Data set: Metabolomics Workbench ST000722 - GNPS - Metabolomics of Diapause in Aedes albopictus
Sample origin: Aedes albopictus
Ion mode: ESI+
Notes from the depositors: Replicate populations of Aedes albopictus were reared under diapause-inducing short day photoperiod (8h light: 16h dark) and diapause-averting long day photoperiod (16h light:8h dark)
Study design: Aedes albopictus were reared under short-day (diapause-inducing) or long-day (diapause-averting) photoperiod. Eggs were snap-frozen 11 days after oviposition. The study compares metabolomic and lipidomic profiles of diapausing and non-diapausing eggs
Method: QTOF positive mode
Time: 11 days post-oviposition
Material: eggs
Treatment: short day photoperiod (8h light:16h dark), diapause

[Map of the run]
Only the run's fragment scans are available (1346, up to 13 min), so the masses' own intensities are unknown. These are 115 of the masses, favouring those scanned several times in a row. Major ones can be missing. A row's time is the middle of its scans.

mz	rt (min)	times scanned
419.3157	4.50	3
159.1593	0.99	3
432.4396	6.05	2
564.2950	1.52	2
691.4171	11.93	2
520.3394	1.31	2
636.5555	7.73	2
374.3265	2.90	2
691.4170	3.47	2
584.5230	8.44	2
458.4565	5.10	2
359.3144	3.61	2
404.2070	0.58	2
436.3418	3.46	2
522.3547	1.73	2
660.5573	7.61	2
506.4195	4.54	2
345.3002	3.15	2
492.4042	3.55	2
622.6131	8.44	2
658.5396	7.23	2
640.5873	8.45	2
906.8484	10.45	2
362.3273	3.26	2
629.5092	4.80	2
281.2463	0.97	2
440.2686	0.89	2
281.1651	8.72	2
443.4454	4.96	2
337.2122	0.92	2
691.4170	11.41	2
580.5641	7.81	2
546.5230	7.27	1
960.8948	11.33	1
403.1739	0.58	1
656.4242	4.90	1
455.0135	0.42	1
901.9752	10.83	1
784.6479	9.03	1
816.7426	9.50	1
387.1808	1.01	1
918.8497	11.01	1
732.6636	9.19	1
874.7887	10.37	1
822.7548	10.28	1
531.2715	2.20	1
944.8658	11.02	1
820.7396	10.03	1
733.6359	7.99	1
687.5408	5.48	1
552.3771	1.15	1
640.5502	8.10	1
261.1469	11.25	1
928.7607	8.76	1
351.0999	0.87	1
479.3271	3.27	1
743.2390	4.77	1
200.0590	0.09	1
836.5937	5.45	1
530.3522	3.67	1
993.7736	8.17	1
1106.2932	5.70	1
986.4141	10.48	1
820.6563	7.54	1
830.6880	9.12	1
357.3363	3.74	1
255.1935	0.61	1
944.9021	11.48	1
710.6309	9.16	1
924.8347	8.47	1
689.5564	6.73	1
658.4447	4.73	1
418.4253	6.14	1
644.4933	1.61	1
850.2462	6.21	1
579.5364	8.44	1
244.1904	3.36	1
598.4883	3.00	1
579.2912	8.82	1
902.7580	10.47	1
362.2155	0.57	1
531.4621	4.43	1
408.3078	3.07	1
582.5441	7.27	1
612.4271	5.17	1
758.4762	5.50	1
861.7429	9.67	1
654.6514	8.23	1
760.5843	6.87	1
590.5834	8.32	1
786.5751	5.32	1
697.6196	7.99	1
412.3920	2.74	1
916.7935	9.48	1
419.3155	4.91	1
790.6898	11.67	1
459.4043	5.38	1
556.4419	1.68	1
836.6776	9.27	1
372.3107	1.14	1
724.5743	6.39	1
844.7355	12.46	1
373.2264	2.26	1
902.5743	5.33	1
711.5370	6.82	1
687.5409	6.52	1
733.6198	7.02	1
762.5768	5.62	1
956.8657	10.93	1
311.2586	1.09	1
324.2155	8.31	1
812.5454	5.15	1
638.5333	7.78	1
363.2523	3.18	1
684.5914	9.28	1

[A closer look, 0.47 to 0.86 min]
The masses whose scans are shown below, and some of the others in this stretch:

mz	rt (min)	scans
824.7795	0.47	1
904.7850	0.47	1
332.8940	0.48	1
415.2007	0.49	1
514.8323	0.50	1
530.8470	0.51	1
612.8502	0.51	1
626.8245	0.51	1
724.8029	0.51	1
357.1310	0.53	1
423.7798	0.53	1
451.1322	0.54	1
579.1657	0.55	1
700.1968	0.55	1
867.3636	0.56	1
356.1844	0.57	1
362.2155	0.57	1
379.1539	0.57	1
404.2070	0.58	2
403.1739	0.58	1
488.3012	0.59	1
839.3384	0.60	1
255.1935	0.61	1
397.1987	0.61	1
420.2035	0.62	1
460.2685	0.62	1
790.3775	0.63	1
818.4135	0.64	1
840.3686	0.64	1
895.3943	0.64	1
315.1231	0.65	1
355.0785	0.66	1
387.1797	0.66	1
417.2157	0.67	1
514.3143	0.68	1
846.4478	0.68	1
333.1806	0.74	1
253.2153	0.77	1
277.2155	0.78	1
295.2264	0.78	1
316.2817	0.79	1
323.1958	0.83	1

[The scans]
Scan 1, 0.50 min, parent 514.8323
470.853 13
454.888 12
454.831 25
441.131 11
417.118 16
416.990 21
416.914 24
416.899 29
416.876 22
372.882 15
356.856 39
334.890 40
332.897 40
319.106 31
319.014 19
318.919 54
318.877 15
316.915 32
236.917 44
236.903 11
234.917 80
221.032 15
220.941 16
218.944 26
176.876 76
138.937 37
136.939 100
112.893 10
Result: Reads as inorganic or metal-containing ion.

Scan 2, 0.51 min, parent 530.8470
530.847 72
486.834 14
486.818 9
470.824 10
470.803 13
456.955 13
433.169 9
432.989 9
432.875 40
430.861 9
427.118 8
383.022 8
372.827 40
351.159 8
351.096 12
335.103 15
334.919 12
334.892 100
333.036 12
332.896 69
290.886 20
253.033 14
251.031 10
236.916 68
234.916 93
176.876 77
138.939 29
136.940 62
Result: Reads as inorganic or metal-containing ion.

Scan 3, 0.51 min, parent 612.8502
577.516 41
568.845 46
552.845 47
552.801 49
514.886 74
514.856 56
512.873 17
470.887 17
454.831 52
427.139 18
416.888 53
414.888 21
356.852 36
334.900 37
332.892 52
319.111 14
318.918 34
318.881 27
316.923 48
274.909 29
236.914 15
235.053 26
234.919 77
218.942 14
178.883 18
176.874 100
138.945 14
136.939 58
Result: Reads as inorganic or metal-containing ion. This scan alone may not settle the call.

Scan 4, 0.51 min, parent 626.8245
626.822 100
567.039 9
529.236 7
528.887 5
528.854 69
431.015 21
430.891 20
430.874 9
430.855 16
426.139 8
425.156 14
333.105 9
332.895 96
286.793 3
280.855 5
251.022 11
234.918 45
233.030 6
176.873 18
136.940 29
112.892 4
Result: Reads as inorganic or metal-containing ion.

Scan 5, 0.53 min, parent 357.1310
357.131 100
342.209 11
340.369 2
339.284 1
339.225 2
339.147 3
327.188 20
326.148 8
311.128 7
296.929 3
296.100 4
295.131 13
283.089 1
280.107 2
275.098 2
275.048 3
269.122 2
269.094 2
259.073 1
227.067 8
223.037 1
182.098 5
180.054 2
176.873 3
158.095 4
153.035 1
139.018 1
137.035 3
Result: Ion formula probably C18H22NaO6+.

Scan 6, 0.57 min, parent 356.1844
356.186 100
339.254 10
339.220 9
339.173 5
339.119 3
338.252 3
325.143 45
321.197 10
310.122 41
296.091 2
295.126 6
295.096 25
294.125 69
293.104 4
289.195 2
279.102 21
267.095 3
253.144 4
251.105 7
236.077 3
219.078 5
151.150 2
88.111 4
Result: Precursor loses CH5N to 325.143. Small ions: 88.111 C5H14N+. No formula scored well. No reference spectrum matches.

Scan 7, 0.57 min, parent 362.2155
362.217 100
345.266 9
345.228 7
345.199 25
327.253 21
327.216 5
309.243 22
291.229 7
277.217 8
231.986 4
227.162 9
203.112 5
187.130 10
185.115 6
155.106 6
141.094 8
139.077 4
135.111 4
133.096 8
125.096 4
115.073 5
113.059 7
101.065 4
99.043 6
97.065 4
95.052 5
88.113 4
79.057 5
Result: Small ions: 135.111 C5H15N2O2+, 133.096 C5H13N2O2+, 97.065 C6H9O+, 88.113 C5H14N+. No formula scored well. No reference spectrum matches.

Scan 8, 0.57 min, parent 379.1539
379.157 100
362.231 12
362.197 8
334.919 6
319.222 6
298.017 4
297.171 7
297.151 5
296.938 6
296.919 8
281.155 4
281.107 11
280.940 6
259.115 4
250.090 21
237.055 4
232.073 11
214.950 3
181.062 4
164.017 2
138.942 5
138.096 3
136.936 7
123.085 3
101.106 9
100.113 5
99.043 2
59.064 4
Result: Small ions: 101.106 C5H13N2+, 100.113 C6H14N+. No formula scored well. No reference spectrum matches.

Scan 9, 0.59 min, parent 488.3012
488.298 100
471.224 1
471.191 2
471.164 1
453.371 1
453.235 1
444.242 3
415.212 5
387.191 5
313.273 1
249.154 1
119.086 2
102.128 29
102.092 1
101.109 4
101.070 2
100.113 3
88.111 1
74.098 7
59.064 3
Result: Small ions: 119.086 C9H11+, 102.128 C6H16N+, 101.070 C4H9N2O+. No formula scored well. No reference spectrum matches.

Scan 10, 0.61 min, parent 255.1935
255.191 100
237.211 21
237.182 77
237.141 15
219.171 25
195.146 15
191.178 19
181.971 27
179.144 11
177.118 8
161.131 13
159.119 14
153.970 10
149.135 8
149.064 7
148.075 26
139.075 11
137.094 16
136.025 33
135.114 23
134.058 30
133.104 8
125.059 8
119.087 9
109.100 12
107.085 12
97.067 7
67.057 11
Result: Precursor loses H2O to 237.182, 2 H2O to 219.171. Small ions: 107.085 C8H11+. No formula scored well. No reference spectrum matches.

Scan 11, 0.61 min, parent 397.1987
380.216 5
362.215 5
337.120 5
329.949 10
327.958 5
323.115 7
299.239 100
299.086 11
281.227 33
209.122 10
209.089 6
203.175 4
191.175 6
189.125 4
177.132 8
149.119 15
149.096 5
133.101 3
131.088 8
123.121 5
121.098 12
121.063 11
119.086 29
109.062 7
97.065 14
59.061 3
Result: Ion formula probably C22H30NaO5+.

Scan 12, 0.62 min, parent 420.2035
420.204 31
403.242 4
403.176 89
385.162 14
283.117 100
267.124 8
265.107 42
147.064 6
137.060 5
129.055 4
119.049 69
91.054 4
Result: Precursor loses NH3 to 403.176. Ranked ion formulas (unconfirmed): C22H30NO7+, score 0.34. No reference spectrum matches. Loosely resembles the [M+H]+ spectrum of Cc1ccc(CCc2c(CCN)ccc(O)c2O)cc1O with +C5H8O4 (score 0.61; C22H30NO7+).

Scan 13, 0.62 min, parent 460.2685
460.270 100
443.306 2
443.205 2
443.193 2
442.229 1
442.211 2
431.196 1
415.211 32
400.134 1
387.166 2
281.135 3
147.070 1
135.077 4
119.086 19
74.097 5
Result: Precursor loses C2H7N to 415.211. Small ions: 74.097 C4H12N+. No formula scored well. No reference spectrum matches.

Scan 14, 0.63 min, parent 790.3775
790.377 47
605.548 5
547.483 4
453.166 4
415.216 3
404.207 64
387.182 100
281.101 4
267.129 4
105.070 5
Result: Ion formula probably C44H56NO12+. Another ion of the same compound would help confirm this.
Peaks: 105.070: C8H9+; 404.207: C22H30NO6+; 790.377: C44H56NO12+ (precursor)

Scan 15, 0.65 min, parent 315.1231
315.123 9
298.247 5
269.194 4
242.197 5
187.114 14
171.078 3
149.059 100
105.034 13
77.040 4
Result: Tentatively Diethylene glycol dibenzoate, O=C(OCCOCCOC(=O)c1ccccc1)c1ccccc1 (C18H18O5, [M+H]+). This scan alone may not settle the call.
Peaks: 105.034: C7H5O+; 149.059: C9H9O2+ (loss of C9H10O3); 315.123: C18H19O5+ (precursor)
Ranked candidates for C18H18O5 [M+H]+: Diethylene glycol dibenzoate, O=C(OCCOCCOC(=O)c1ccccc1)c1ccccc1, p=0.62; other, p=0.38

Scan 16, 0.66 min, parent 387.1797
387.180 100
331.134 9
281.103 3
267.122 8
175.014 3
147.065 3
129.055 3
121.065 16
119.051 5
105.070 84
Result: C22H27O6+; most likely C22H26O6 as [M+H]+. No structure assigned.
Peaks: 105.070: C8H9+; 121.065: C8H9O+; 267.122: C14H19O5+ (loss of C8H8O); 387.180: C22H27O6+ (precursor)
Ranked candidates for C22H26O6 [M+H]+: Cc1ccc(C2OC3COC(c4ccc(C)cc4)OC3C(C(O)CO)O2)cc1, p=0.51; Cc1ccc(C2OCC(C(O)C(O)C3COC(c4ccc(C)cc4)O3)O2)cc1, p=0.05; other, p=0.44

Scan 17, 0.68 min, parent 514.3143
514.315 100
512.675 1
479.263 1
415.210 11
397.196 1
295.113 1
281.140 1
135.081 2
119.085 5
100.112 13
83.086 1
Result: Small ions: 135.081 C9H11O+, 119.085 C9H11+, 100.112 C6H14N+, 83.086 C6H11+. No formula scored well. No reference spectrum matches.

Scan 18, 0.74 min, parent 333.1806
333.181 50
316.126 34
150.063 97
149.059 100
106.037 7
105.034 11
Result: Ion formula probably C18H25N2O4+. The call may need more than this one scan.
Peaks: 105.034: C7H5O+; 149.059: C9H9O2+ (loss of C9H16N2O2); 333.181: C18H25N2O4+ (precursor)

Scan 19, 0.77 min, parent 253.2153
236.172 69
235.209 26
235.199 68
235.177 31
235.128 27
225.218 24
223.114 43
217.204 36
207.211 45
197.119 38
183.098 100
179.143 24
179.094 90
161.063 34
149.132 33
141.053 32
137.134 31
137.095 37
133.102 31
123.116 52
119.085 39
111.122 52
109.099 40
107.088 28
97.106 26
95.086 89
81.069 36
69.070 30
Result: Precursor loses CH2O2 to 207.211. Small ions: 149.132 C11H17+, 95.086 C7H11+, 81.069 C6H9+, 69.070 C5H9+. No formula scored well. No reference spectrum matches.

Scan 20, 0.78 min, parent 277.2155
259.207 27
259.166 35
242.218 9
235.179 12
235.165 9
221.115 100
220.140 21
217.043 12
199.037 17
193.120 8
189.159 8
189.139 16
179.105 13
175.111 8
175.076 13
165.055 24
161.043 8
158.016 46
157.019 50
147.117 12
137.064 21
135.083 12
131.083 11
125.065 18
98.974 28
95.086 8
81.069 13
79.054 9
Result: Small ions: 147.117 C11H15+, 95.086 C7H11+, 79.054 C6H7+. No formula scored well. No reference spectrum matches.

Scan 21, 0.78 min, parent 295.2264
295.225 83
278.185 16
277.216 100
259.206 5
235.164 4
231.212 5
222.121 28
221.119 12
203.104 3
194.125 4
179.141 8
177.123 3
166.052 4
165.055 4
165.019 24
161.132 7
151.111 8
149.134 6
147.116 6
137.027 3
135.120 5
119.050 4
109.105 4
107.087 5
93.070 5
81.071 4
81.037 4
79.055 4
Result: The ion is C18H31O3+. This scan alone may not settle the call.
Peaks: 79.055: C6H7+; 93.070: C7H9+; 147.116: C11H15+ (loss of C7H16O3); 151.111: C10H15O+ (loss of C8H16O2); 161.132: C12H17+ (loss of C6H14O3); 259.206: C18H27O+ (loss of 2 H2O); 277.216: C18H29O2+ (loss of H2O); 295.225: C18H31O3+ (precursor)

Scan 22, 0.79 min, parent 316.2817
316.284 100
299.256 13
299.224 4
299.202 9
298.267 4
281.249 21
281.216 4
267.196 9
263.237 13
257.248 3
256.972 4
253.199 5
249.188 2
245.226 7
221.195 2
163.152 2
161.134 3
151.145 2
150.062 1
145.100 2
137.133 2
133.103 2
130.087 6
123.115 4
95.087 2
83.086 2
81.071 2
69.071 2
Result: Small ions: 83.086 C6H11+. No formula scored well. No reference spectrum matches.

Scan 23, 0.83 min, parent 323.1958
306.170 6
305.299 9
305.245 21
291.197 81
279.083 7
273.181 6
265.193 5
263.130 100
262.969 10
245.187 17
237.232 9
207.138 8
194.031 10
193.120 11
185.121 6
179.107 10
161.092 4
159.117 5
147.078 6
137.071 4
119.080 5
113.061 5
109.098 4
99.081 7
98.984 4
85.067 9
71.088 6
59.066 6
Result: Small ions: 159.117 C12H15+, 113.061 C6H9O2+. No formula scored well. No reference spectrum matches.

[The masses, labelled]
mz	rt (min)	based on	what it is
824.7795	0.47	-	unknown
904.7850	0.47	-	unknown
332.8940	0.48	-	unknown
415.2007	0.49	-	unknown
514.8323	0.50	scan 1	probably an inorganic or metal-containing ion
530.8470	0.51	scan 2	probably an inorganic or metal-containing ion
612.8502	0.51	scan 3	probably an inorganic or metal-containing ion
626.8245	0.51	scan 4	probably an inorganic or metal-containing ion
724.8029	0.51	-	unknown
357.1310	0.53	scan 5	tentatively C18H22NaO6+
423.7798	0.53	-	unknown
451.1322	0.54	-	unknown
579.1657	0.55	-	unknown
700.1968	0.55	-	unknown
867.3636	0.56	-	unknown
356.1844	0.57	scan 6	unknown
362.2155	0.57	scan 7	unknown
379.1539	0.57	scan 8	unknown
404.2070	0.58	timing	probably [M+NH4]+ of the molecule that gives 387.1797 (C22H26O6)
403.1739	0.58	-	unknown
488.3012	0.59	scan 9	unknown
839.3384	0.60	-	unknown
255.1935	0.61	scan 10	unknown
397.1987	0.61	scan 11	tentatively C22H30NaO5+
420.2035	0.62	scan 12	unknown
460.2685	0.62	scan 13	unknown
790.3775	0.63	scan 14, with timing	probably [2M+NH4]+ of the molecule that gives 387.1797 (C22H26O6)
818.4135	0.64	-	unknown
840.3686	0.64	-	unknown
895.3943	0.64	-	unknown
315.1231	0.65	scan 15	tentatively Diethylene glycol dibenzoate, C18H18O5 [M+H]+, usually a lab contaminant
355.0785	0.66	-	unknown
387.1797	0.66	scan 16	probably C22H26O6 [M+H]+
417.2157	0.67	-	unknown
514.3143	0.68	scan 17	unknown
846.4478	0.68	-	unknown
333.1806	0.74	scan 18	tentatively C18H25N2O4+
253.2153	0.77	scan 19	unknown
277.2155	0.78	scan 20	unknown
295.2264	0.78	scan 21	probably C18H31O3+
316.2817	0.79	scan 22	unknown
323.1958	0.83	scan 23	unknown

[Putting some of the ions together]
- At 0.66 min, 3 masses probably come from one molecule, C22H26O6: 387.1797 [M+H]+, 404.2070 [M+NH4]+ and 790.3775 [2M+NH4]+.